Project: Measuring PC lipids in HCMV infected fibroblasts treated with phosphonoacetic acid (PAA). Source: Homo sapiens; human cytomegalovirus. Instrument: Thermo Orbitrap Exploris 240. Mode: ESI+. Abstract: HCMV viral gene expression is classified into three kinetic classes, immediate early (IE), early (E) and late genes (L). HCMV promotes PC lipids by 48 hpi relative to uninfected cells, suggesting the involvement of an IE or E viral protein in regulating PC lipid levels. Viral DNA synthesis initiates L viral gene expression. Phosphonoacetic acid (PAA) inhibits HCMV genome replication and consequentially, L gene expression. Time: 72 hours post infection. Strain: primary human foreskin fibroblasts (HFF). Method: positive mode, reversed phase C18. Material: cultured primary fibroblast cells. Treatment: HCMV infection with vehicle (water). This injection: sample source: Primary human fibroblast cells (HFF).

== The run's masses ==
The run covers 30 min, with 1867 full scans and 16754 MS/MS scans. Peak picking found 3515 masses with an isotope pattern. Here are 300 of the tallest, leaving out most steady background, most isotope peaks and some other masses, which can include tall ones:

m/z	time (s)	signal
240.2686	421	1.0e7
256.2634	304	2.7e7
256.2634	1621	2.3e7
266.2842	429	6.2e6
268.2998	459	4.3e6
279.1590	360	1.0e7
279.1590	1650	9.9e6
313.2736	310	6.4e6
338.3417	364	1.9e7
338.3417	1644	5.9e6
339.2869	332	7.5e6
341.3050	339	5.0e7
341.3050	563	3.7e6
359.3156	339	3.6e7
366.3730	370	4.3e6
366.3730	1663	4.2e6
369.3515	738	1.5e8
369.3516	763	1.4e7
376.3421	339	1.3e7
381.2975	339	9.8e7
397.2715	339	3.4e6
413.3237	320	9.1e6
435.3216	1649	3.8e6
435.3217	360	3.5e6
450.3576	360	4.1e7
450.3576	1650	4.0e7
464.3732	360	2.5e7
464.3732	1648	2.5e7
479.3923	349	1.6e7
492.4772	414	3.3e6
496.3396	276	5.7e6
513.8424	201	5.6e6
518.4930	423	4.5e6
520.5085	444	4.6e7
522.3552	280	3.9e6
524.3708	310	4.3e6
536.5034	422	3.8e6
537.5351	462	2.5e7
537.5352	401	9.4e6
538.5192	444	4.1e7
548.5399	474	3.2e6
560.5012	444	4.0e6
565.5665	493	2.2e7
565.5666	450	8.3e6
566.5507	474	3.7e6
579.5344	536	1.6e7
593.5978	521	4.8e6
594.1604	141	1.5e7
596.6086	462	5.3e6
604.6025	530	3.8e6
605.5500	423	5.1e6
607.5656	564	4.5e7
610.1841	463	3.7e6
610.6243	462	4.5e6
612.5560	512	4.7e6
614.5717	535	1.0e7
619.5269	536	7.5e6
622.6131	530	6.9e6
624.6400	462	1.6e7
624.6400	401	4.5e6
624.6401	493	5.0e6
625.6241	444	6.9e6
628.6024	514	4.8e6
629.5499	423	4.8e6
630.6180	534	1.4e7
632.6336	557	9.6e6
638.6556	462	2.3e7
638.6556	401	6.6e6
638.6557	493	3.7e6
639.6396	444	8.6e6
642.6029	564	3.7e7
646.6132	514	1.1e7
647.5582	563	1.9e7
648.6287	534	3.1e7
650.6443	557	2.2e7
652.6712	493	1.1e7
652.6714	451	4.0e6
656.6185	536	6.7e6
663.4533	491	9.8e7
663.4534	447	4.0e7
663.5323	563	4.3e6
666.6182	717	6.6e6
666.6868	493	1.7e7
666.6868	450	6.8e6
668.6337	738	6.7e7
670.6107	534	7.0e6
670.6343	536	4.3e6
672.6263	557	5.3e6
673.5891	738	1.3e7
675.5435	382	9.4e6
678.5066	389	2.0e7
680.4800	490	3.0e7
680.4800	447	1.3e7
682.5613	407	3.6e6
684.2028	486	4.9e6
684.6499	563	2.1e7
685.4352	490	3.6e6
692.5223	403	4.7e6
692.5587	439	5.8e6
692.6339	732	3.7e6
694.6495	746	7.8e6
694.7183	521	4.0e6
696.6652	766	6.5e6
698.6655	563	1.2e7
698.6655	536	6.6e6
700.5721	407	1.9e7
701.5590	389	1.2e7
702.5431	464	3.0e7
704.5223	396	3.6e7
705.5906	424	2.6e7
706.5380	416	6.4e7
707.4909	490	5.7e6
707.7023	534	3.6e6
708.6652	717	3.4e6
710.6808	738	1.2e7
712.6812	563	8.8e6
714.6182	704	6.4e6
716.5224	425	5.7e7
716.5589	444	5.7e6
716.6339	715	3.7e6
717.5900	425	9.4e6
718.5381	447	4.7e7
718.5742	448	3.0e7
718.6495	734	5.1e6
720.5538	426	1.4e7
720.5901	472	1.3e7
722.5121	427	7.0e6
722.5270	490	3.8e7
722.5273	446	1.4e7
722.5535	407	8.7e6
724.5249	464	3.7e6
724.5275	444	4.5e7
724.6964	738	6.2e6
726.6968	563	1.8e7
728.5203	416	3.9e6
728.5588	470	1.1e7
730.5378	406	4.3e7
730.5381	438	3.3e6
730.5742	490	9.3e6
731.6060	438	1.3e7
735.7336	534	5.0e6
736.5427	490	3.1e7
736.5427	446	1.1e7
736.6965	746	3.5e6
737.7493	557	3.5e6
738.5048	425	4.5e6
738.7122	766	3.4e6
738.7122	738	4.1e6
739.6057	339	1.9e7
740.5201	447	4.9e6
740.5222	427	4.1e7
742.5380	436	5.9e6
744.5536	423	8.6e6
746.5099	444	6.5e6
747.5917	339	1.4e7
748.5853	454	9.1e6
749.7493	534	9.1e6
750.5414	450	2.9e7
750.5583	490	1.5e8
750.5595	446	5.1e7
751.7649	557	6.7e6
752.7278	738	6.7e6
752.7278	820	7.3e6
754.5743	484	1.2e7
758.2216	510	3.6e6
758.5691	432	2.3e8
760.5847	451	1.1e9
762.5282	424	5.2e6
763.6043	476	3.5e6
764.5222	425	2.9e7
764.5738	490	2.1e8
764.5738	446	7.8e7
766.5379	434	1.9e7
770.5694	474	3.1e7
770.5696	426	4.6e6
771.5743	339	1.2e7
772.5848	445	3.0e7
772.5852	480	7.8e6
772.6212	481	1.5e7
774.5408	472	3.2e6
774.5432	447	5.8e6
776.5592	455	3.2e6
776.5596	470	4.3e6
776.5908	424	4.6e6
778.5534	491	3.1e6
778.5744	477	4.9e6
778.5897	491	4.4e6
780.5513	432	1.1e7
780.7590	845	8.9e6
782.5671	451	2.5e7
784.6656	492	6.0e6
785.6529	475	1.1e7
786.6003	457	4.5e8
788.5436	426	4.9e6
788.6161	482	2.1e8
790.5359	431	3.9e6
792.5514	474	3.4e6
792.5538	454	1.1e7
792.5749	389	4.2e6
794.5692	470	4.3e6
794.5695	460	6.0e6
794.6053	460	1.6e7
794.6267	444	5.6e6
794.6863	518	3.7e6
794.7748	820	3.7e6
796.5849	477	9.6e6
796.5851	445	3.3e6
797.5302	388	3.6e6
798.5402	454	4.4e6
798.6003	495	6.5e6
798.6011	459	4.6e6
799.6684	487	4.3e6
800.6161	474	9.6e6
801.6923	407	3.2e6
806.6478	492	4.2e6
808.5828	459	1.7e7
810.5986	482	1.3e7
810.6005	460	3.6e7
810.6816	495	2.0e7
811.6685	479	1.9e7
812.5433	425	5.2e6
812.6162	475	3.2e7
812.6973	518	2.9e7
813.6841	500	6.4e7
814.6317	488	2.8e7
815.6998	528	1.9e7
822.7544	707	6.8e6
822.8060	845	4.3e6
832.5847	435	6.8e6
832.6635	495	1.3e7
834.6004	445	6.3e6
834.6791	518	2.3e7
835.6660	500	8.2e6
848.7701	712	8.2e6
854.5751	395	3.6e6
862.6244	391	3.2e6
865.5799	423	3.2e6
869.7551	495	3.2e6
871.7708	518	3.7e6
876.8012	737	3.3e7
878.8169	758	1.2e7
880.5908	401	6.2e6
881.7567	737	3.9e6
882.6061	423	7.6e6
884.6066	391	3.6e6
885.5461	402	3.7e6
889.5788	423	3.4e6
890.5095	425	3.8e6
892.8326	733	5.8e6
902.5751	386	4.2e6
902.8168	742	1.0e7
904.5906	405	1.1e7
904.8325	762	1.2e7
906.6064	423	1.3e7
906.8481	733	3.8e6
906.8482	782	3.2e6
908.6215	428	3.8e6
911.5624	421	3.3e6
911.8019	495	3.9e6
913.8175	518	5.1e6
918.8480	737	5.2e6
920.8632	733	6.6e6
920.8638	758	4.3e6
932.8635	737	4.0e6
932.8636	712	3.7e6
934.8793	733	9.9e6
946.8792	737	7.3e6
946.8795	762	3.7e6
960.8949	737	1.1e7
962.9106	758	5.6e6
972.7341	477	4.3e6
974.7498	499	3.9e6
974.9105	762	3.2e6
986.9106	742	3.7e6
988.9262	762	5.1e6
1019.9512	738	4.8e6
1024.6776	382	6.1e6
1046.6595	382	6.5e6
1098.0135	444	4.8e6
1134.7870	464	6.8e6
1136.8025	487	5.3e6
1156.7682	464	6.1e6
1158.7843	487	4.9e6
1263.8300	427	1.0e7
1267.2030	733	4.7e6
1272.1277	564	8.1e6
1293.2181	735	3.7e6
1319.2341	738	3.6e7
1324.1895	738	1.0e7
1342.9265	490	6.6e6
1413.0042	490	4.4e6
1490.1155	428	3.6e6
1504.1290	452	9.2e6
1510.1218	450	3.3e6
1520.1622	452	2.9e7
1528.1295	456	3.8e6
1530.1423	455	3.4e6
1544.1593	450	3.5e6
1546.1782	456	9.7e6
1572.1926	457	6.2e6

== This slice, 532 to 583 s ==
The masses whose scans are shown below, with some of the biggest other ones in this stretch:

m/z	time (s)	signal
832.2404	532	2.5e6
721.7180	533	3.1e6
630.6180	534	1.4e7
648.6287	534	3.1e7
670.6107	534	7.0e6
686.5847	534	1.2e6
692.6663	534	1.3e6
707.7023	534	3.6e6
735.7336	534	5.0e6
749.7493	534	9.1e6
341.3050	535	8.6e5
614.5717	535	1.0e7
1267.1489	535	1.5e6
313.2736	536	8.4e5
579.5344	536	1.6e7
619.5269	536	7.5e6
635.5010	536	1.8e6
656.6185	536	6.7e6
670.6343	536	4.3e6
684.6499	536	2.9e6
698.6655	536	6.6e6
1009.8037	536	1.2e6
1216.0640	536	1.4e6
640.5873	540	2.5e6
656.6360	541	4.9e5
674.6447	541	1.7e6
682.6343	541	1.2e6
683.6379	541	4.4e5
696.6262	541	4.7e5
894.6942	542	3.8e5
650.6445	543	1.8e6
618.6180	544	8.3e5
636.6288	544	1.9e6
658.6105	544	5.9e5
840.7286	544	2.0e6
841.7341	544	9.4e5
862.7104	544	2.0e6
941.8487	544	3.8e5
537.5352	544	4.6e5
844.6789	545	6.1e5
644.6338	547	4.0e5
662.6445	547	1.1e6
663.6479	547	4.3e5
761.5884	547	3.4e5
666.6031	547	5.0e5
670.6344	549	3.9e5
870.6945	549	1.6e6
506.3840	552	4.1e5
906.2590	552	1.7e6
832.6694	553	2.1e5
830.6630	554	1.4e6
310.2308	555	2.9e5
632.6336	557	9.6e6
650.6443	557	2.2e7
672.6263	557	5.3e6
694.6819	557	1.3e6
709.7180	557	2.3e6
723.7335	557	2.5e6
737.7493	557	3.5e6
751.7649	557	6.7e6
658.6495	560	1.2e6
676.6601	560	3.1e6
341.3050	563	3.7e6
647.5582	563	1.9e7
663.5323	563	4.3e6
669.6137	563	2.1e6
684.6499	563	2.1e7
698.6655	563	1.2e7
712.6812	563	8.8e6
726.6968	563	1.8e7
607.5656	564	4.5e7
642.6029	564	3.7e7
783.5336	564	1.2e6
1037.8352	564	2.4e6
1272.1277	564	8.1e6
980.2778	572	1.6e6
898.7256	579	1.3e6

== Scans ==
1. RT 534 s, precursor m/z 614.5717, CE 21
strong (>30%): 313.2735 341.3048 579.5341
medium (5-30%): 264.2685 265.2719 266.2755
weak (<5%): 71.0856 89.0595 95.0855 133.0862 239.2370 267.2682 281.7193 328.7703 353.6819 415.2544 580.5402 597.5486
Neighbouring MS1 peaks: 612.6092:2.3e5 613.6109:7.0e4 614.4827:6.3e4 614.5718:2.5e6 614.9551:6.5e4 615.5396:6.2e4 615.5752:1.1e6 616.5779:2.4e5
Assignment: [M+NH4]+ of DG 16:0_18:0, C37H72O5 (rule-based lipid annotation).
Fragment ions:
- m/z 579.5341 C37H71O4+ (loss of H2O + NH3)
- m/z 341.3048 C21H41O3+
- m/z 313.2735 C19H37O3+
- m/z 264.2685 C18H34N+

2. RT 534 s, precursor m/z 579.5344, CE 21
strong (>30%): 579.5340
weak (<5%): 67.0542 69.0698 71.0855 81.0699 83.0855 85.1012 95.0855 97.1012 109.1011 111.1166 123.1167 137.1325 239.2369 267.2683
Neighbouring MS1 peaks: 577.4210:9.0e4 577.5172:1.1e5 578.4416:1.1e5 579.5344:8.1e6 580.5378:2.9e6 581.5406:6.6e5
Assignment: Elutes with scan 1, whose fragments include this mass, so it may be a piece formed before the scan. From this scan alone: Ion formula C37H71O4+; adduct and structure open. (p = 1.00).
Fragment ions:
- m/z 579.5340 precursor
- m/z 267.2683 C18H35O+
- m/z 239.2369 C16H31O+
- m/z 137.1325 C10H17+
- m/z 123.1167 C9H15+
- m/z 111.1166 C8H15+
- m/z 109.1011 C8H13+
- m/z 97.1012 C7H13+
- m/z 95.0855 C7H11+
- m/z 85.1012 C6H13+
- m/z 83.0855 C6H11+
- m/z 81.0699 C6H9+
- m/z 71.0855 C5H11+
- m/z 69.0698 C5H9+
- m/z 67.0542 C5H7+

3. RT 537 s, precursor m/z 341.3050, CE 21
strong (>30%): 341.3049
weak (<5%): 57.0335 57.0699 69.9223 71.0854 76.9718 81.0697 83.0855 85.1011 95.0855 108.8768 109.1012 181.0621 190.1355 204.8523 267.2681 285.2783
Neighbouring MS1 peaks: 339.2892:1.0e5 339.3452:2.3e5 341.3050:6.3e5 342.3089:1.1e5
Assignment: Appears at about the same time as scan 1, whose fragments include this mass, so it may be a piece broken off in the ion source. Going by this scan only: Ion formula C21H41O3+; adduct and structure open. (p = 1.00).
Fragment ions:
- m/z 341.3049 precursor
- m/z 285.2783 C18H37O2+ (loss of C3H4O)
- m/z 267.2681 C18H35O+ (loss of C3H6O2)
- m/z 109.1012 C8H13+
- m/z 95.0855 C7H11+
- m/z 85.1011 C6H13+
- m/z 83.0855 C6H11+
- m/z 81.0697 C6H9+
- m/z 71.0854 C5H11+
- m/z 57.0699 C4H9+
- m/z 57.0335 C3H5O+

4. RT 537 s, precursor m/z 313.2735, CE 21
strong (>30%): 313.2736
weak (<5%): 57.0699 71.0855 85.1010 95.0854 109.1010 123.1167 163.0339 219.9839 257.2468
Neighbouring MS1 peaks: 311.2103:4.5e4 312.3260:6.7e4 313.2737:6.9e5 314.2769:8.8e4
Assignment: Comes out with scan 1, whose fragments include this mass, so it may be a piece broken off in the ion source. Going by this scan only: Ion formula C19H37O3+; adduct and structure open. (p = 1.00).
Fragment ions:
- m/z 313.2736 precursor
- m/z 257.2468 C16H33O2+ (loss of C3H4O)
- m/z 123.1167 C9H15+ (loss of C10H22O3)
- m/z 109.1010 C8H13+
- m/z 95.0854 C7H11+
- m/z 85.1010 C6H13+
- m/z 71.0855 C5H11+
- m/z 57.0699 C4H9+

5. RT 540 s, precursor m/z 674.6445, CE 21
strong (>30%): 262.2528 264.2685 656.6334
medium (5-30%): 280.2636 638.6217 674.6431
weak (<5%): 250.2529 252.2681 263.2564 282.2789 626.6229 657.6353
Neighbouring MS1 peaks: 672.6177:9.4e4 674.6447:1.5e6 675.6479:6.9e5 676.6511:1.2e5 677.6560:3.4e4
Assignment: ceramide; Cer 44:3;O2; C44H83NO3; [M+H]+. Only the total of carbons and double bonds is known.
Fragment ions:
- m/z 674.6431 precursor
- m/z 656.6334 C44H82NO2+ (loss of H2O)
- m/z 638.6217 C44H80NO+ (loss of 2 H2O)
- m/z 280.2636 C18H34NO+
- m/z 264.2685 C18H34N+
- m/z 262.2528 C18H32N+

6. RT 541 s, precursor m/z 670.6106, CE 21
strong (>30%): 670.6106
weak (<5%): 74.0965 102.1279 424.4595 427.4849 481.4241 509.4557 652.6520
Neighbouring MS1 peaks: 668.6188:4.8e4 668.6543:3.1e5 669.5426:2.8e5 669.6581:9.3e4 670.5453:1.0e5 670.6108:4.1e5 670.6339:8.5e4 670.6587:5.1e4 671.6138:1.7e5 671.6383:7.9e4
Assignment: [M+Na]+ of Cer 42:2;O2, C42H81NO3. This ion alone may not settle the call. (p = 0.92).
Fragment ions:
- m/z 670.6106 precursor
- m/z 102.1279 C6H16N+
- m/z 74.0965 C4H12N+

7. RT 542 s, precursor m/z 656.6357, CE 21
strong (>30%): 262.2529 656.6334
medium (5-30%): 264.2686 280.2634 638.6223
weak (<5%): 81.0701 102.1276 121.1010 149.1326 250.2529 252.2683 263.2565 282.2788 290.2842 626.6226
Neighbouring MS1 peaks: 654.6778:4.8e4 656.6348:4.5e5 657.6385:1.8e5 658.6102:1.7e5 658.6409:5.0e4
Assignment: Elutes with scan 5, and together they fit one molecule, C44H83NO3, as [M+H]+ there and [M+H-H2O]+ here. That would make the ion C44H82NO2+.
Fragment ions:
- m/z 656.6334 precursor
- m/z 638.6223 C44H80NO+ (loss of H2O)
- m/z 290.2842 C20H36N+
- m/z 282.2788 C18H36NO+
- m/z 280.2634 C18H34NO+
- m/z 264.2686 C18H34N+
- m/z 262.2529 C18H32N+
- m/z 252.2683 C17H34N+
- m/z 250.2529 C17H32N+

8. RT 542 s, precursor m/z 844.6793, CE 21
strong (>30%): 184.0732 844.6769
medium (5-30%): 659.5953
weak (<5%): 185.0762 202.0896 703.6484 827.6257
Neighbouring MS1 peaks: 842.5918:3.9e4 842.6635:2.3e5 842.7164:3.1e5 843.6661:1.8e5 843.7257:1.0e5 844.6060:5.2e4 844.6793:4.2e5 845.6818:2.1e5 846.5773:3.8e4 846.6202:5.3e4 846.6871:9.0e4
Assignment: Level 3: PC 40:1 | C48H94NO8P | [M+H]+.
Fragment ions:
- m/z 844.6769 precursor
- m/z 659.5953 C43H79O4+
- m/z 184.0732 C5H15NO4P+

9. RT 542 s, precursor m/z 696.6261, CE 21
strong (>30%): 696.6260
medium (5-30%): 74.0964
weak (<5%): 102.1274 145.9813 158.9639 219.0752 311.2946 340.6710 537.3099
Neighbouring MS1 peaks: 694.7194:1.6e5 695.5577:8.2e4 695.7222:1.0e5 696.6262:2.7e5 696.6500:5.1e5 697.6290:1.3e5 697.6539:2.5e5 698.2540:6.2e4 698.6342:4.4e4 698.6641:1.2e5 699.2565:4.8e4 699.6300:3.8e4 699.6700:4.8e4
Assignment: Appears at about the same time as scan 5, and together they fit one molecule, C44H83NO3, as [M+H]+ there and [M+Na]+ here. A weak lead: Cer 44:3;O2, C44H83NO3, [M+Na]+. This ion alone may not settle the call. (p = 0.51) The spectrum may be mixed.
Fragment ions:
- m/z 696.6260 precursor
- m/z 311.2946 C20H39O2+
- m/z 102.1274 C6H16N+
- m/z 74.0964 C4H12N+

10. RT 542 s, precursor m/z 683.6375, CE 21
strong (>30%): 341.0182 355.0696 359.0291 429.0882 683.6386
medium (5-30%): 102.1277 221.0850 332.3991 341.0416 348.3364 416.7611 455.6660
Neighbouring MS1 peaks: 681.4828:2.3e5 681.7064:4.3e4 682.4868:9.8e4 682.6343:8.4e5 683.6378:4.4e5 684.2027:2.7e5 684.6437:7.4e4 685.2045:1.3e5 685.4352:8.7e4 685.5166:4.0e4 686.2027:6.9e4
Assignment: Likely siloxane background ion. (p = 0.95)

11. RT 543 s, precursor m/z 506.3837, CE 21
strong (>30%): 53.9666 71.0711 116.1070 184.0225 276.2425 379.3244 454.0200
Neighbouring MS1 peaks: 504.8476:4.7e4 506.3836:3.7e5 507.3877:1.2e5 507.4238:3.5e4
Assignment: Ion formula C30H52NO5+; adduct and structure open. A better scan would help confirm this.

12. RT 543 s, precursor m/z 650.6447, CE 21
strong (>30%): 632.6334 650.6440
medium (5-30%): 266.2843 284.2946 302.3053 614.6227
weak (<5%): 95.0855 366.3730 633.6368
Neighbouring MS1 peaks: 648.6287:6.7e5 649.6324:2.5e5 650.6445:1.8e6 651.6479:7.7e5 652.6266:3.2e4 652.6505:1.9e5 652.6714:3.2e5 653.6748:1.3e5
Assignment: Ion formula C42H84NO3+; adduct and structure open. (p = 1.00).
Fragment ions:
- m/z 650.6440 precursor
- m/z 632.6334 C42H82NO2+ (loss of H2O)
- m/z 614.6227 C42H80NO+ (loss of 2 H2O)
- m/z 302.3053 C18H40NO2+
- m/z 284.2946 C18H38NO+
- m/z 266.2843 C18H36N+

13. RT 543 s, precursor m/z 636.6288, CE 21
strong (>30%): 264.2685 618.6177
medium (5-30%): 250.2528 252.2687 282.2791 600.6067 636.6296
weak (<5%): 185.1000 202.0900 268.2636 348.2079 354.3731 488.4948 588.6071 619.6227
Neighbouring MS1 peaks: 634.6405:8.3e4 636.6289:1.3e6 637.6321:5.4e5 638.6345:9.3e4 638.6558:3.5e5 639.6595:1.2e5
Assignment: Fragments are those of a ceramide. Mass fits Cer 41:1;O2, C41H81NO3, as [M+H]+. Sum composition; the individual chains are not resolved.
Fragment ions:
- m/z 636.6296 precursor
- m/z 618.6177 C41H80NO2+ (loss of H2O)
- m/z 600.6067 C41H78NO+ (loss of 2 H2O)
- m/z 282.2791 C18H36NO+
- m/z 264.2685 C18H34N+
- m/z 252.2687 C17H34N+
- m/z 250.2528 C17H32N+

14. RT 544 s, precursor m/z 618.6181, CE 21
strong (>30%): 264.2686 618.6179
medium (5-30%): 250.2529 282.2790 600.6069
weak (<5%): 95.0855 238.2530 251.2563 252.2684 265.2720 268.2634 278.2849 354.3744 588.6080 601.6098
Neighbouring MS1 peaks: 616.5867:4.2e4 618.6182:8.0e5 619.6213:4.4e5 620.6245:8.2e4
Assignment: Elutes with scan 13, and together they fit one molecule, C41H81NO3, as [M+H]+ there and [M+H-H2O]+ here. That would make the ion C41H80NO2+.
Fragment ions:
- m/z 618.6179 precursor
- m/z 600.6069 C41H78NO+ (loss of H2O)
- m/z 588.6080 C40H78NO+ (loss of CH2O)
- m/z 282.2790 C18H36NO+
- m/z 268.2634 C17H34NO+
- m/z 264.2686 C18H34N+
- m/z 252.2684 C17H34N+
- m/z 250.2529 C17H32N+
- m/z 238.2530 C16H32N+

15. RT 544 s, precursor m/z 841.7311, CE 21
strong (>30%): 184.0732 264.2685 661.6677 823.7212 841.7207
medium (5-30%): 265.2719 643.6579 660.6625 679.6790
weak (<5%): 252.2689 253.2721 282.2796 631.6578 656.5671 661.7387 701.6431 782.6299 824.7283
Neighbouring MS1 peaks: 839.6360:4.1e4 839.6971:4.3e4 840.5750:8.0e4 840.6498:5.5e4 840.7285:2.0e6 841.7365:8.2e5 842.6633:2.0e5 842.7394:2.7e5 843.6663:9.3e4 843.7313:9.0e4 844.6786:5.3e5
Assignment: Losses from the precursor: H2O to 823.7212, C6H12O6 to 661.6677.

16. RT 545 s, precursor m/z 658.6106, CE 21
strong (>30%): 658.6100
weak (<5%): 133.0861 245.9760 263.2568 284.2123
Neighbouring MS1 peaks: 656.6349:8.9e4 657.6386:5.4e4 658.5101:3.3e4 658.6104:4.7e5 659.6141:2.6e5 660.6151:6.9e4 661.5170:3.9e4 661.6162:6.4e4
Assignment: Appears at about the same time as scan 13, and together they fit one molecule, C41H81NO3, as [M+H]+ there and [M+Na]+ here. That would make the ion C41H81NNaO3+.

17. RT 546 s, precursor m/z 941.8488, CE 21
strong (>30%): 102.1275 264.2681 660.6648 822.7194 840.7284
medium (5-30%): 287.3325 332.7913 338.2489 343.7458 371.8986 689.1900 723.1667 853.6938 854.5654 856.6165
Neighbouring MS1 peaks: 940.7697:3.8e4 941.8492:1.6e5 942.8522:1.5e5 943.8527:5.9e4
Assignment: Probably HexCer 50:1;O2, C56H109NO8, as [M+NH4]+.

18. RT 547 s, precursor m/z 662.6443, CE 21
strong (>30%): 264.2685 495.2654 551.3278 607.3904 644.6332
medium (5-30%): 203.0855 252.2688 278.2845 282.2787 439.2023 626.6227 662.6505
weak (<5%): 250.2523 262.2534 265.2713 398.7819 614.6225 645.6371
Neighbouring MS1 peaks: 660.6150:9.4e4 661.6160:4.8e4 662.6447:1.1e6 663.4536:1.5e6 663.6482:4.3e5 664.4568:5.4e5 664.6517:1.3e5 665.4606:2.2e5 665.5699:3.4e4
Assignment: Lipid: Cer 18:1;O2/25:1 (C43H83NO3, [M+H]+).
Fragment ions:
- m/z 662.6505 precursor
- m/z 644.6332 C43H82NO2+ (loss of H2O)
- m/z 626.6227 C43H80NO+ (loss of 2 H2O)
- m/z 282.2787 C18H36NO+
- m/z 278.2845 C19H36N+
- m/z 264.2685 C18H34N+
- m/z 262.2534 C18H32N+
- m/z 252.2688 C17H34N+
- m/z 250.2523 C17H32N+

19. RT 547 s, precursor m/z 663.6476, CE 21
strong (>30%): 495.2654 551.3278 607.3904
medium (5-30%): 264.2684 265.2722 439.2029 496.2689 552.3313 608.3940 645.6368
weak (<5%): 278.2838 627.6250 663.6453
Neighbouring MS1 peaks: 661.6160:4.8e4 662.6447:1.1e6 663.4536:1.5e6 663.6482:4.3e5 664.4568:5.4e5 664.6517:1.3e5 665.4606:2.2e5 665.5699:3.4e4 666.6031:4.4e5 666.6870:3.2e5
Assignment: Ion formula C43H84NO3+; adduct and structure open. The selected precursor is its M+1 isotope peak. The spectrum may be mixed.

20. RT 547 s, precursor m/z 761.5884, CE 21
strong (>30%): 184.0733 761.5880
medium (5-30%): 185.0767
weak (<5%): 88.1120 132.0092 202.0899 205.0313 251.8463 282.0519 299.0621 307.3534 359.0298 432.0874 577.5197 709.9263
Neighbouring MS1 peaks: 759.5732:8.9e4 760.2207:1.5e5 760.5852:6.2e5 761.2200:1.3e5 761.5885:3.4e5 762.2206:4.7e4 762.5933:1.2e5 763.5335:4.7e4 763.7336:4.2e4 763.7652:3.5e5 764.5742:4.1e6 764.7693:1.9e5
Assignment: Probably PC 34:1, C42H82NO8P, as [M+H]+. The selected precursor is its M+1 isotope peak. (p = 0.87)

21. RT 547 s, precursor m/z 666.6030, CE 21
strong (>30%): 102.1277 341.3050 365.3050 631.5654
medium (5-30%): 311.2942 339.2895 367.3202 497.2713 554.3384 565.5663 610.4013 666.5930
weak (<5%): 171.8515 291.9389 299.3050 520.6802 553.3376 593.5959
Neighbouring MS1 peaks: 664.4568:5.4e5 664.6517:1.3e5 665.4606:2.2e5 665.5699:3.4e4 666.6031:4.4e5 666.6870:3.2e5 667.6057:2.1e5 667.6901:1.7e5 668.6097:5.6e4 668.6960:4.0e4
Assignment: Ion formula C41H80NO5+; adduct and structure open. (p = 1.00).
Fragment ions:
- m/z 631.5654 C41H75O4+ (loss of H2O + NH3)
- m/z 367.3202 C23H43O3+
- m/z 365.3050 C23H41O3+
- m/z 341.3050 C21H41O3+
- m/z 339.2895 C21H39O3+
- m/z 311.2942 C20H39O2+

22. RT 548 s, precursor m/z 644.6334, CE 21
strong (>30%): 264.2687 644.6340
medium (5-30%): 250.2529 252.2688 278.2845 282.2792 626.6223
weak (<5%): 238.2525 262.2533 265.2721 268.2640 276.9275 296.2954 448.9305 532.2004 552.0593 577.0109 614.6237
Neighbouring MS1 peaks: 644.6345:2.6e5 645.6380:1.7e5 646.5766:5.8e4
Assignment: Appears at about the same time as scan 18, and the two masses fit one molecule, C43H83NO3, as [M+H]+ there and [M+H-H2O]+ here. The ion is then C43H82NO2+.
Fragment ions:
- m/z 644.6340 precursor
- m/z 626.6223 C43H80NO+ (loss of H2O)
- m/z 282.2792 C18H36NO+
- m/z 278.2845 C19H36N+
- m/z 264.2687 C18H34N+
- m/z 252.2688 C17H34N+
- m/z 250.2529 C17H32N+

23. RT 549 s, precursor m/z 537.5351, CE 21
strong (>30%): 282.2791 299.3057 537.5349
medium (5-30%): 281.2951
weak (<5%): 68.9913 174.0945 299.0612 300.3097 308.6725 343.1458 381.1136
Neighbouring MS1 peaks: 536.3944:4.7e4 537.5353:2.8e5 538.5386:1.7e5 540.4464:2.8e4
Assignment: [M+H]+ of C34H68N2O2; probably N-[2-(hexadecanoylamino)ethyl]hexadecanamide, CCCCCCCCCCCCCCCC(=O)NCCNC(=O)CCCCCCCCCCCCCCC or a near isomer. (p = 0.72). Likely class: Fatty Acyls.
Fragment ions:
- m/z 537.5349 precursor
- m/z 299.3057 C18H39N2O+
- m/z 282.2791 C18H36NO+
- m/z 281.2951 C18H37N2+

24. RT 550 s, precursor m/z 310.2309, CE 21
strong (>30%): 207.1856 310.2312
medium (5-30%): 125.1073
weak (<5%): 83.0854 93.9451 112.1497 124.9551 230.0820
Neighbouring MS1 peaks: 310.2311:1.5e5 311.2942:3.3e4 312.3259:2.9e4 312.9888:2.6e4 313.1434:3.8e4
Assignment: Tentatively N,N'-dicyclohexylthiomorpholine-4-carboximidamide, C1CCC(N=C(NC2CCCCC2)N2CCSCC2)CC1 (C17H31N3S, [M+H]+). (p = 0.57).
Structure candidates for C17H31N3S [M+H]+, most likely first:
- 57% N,N'-dicyclohexylthiomorpholine-4-carboximidamide, C1CCC(N=C(NC2CCCCC2)N2CCSCC2)CC1
- 43% something else
Fragment ions:
- m/z 310.2312 precursor
- m/z 207.1856 C13H23N2+ (loss of C4H9NS)
- m/z 125.1073 C7H13N2+ (loss of C10H19NS)
- m/z 83.0854 C6H11+

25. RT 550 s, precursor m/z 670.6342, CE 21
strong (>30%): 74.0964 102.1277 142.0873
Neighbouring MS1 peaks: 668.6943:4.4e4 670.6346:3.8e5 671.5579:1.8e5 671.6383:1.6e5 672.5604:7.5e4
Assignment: Best ion formula, uncertain: C41H84NO5+. (p = 0.54)

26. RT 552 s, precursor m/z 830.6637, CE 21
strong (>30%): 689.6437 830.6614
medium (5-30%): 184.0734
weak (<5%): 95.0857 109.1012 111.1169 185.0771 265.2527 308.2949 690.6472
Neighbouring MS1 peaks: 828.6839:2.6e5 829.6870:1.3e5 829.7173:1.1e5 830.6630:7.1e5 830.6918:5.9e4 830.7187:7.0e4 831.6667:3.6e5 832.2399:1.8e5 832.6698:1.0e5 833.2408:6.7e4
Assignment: Ion formula C47H93NO8P+; adduct and structure open. (p = 0.99).
Fragment ions:
- m/z 830.6614 precursor
- m/z 689.6437 C45H85O4+ (loss of C2H8NO4P)
- m/z 184.0734 C5H15NO4P+

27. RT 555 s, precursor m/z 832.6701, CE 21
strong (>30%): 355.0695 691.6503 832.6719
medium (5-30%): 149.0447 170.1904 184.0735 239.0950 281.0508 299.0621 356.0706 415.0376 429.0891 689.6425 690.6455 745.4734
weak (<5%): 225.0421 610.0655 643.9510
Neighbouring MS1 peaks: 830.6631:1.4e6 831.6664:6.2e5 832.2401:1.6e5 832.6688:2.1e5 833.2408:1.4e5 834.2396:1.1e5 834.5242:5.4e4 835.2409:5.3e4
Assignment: Best ion formula, uncertain: C47H93NO8P+. The selected precursor is its M+2 isotope peak. (p = 0.84) The spectrum may be mixed.

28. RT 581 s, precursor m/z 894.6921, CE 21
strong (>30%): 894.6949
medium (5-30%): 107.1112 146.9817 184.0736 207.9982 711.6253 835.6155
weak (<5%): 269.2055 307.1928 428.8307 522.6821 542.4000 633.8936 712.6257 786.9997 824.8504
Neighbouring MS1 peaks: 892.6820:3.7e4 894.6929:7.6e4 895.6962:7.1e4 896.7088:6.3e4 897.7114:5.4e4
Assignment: Best ion formula, uncertain: C50H98NNaO8P+. This ion alone may not settle the call. (p = 0.75).
Fragment ions:
- m/z 894.6949 precursor
- m/z 711.6253 C45H84NaO4+ (loss of C5H14NO4P)
- m/z 307.1928 C21H25NO+•
- m/z 207.9982 C3H8NNaO6P+
- m/z 146.9817 C2H5NaO4P+

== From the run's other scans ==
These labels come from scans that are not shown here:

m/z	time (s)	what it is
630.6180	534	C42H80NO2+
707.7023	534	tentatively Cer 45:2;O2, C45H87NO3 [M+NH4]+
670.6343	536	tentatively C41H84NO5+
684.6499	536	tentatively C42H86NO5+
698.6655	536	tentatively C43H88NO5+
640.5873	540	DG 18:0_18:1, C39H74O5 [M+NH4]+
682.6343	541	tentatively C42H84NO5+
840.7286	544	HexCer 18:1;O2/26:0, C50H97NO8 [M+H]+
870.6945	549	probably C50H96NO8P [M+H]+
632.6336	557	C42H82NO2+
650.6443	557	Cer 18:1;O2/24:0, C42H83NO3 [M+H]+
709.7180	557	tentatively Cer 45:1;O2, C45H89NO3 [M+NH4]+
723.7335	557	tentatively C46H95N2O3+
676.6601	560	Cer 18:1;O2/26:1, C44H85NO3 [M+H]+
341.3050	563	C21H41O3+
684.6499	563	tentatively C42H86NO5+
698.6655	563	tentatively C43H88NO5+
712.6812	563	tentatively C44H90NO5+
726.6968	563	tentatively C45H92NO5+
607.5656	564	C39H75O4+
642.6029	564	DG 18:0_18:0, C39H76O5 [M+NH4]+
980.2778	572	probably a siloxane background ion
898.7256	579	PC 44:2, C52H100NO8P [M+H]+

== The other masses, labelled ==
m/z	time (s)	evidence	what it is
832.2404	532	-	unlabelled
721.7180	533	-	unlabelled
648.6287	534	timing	probably [M+H]+ of the molecule that gives 670.6107 (likely Cer 42:2;O2)
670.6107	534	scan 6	likely Cer 42:2;O2, C42H81NO3 [M+Na]+
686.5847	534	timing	probably [M+K]+ of the molecule that gives 670.6107 (likely Cer 42:2;O2)
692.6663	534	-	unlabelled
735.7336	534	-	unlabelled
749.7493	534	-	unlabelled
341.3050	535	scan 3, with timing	C21H41O3+, probably an in-source fragment of the molecule that gives 614.5717 (DG 16:0_18:0)
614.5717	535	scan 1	DG 16:0_18:0, C37H72O5 [M+NH4]+
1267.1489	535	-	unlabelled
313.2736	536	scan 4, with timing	C19H37O3+, probably an in-source fragment of the molecule that gives 614.5717 (DG 16:0_18:0)
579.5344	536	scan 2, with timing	C37H71O4+, probably an in-source fragment of the molecule that gives 614.5717 (DG 16:0_18:0)
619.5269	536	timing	probably [M+Na]+ of the molecule that gives 614.5717 (DG 16:0_18:0)
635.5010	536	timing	probably [M+K]+ of the molecule that gives 614.5717 (DG 16:0_18:0)
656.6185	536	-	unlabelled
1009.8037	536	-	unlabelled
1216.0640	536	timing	probably [2M+Na]+ of the molecule that gives 614.5717 (DG 16:0_18:0)
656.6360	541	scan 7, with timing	probably [M+H-H2O]+ of the molecule that gives 674.6447 (Cer 44:3;O2)
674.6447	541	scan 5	Cer 44:3;O2, C44H83NO3 [M+H]+
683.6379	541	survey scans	probably an isotope peak of 682.6343
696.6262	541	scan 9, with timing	probably [M+Na]+ of the molecule that gives 674.6447 (Cer 44:3;O2)
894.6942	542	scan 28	tentatively C50H98NNaO8P+
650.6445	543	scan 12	C42H84NO3+
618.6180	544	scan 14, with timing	probably [M+H-H2O]+ of the molecule that gives 636.6288 (Cer 41:1;O2)
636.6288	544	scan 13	Cer 41:1;O2, C41H81NO3 [M+H]+
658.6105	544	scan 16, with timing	probably [M+Na]+ of the molecule that gives 636.6288 (Cer 41:1;O2)
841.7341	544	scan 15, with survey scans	probably an isotope peak of 840.7286
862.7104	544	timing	probably [M+Na]+ of the molecule that gives 840.7286 (HexCer 18:1;O2/26:0)
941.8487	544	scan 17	likely HexCer 50:1;O2, C56H109NO8 [M+NH4]+
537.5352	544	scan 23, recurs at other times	likely N-[2-(hexadecanoylamino)ethyl]hexadecanamide or an isomer, C34H68N2O2 [M+H]+, usually a lab contaminant (perhaps background, or a peak's tail)
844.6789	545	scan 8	PC 40:1, C48H94NO8P [M+H]+
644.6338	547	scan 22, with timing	probably [M+H-H2O]+ of the molecule that gives 662.6445 (Cer 18:1;O2/25:1)
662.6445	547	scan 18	Cer 18:1;O2/25:1, C43H83NO3 [M+H]+
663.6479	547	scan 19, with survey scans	probably an isotope peak of 662.6445
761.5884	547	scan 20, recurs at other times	perhaps an isotope peak of C42H83NO8P+ (perhaps background, or a peak's tail)
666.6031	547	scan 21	C41H80NO5+
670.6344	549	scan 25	tentatively C41H84NO5+
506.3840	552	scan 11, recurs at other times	probably C30H52NO5+ (perhaps background, or a peak's tail)
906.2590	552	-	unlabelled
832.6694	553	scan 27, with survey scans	probably an isotope peak of 830.6630
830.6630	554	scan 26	C47H93NO8P+
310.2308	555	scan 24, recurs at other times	tentatively N,N'-dicyclohexylthiomorpholine-4-carboximidamide, C17H31N3S [M+H]+ (perhaps background, or a peak's tail)
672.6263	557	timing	probably [M+Na]+ of the molecule that gives 650.6443 (Cer 18:1;O2/24:0)
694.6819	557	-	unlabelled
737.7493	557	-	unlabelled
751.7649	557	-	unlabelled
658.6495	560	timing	probably [M+H-H2O]+ of the molecule that gives 676.6601 (Cer 18:1;O2/26:1)
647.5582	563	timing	probably [M+Na]+ of the molecule that gives 642.6029 (DG 18:0_18:0)
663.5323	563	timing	probably [M+K]+ of the molecule that gives 642.6029 (DG 18:0_18:0)
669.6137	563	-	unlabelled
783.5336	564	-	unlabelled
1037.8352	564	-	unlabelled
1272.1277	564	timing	probably [2M+Na]+ of the molecule that gives 642.6029 (DG 18:0_18:0)

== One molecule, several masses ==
- At 534 s, 3 masses probably come from one molecule, likely Cer 42:2;O2 (C42H81NO3): 670.6107 [M+Na]+, 648.6287 [M+H]+ and 686.5847 [M+K]+.
- At 535 s, 7 masses probably come from one molecule, DG 16:0_18:0 (C37H72O5): 614.5717 [M+NH4]+, 619.5269 [M+Na]+, 635.5010 [M+K]+, 1216.0640 [2M+Na]+, 313.2736 fragment, 341.3050 fragment and 579.5344 fragment.
- At 541 s, 3 masses probably come from one molecule, Cer 44:3;O2 (C44H83NO3): 674.6447 [M+H]+, 696.6262 [M+Na]+ and 656.6360 [M+H-H2O]+.
- At 544 s, 3 masses probably come from one molecule, Cer 41:1;O2 (C41H81NO3): 636.6288 [M+H]+, 658.6105 [M+Na]+ and 618.6180 [M+H-H2O]+.
- At 544 s, 2 masses probably come from one molecule, HexCer 18:1;O2/26:0 (C50H97NO8): 840.7286 [M+H]+ and 862.7104 [M+Na]+.
- At 547 s, 2 masses probably come from one molecule, Cer 18:1;O2/25:1 (C43H83NO3): 662.6445 [M+H]+ and 644.6338 [M+H-H2O]+.
- At 557 s, 2 masses probably come from one molecule, Cer 18:1;O2/24:0 (C42H83NO3): 650.6443 [M+H]+ and 672.6263 [M+Na]+.
- At 560 s, 2 masses probably come from one molecule, Cer 18:1;O2/26:1 (C44H85NO3): 676.6601 [M+H]+ and 658.6495 [M+H-H2O]+.
- At 564 s, 4 masses probably come from one molecule, DG 18:0_18:0 (C39H76O5): 642.6029 [M+NH4]+, 647.5582 [M+Na]+, 663.5323 [M+K]+ and 1272.1277 [2M+Na]+.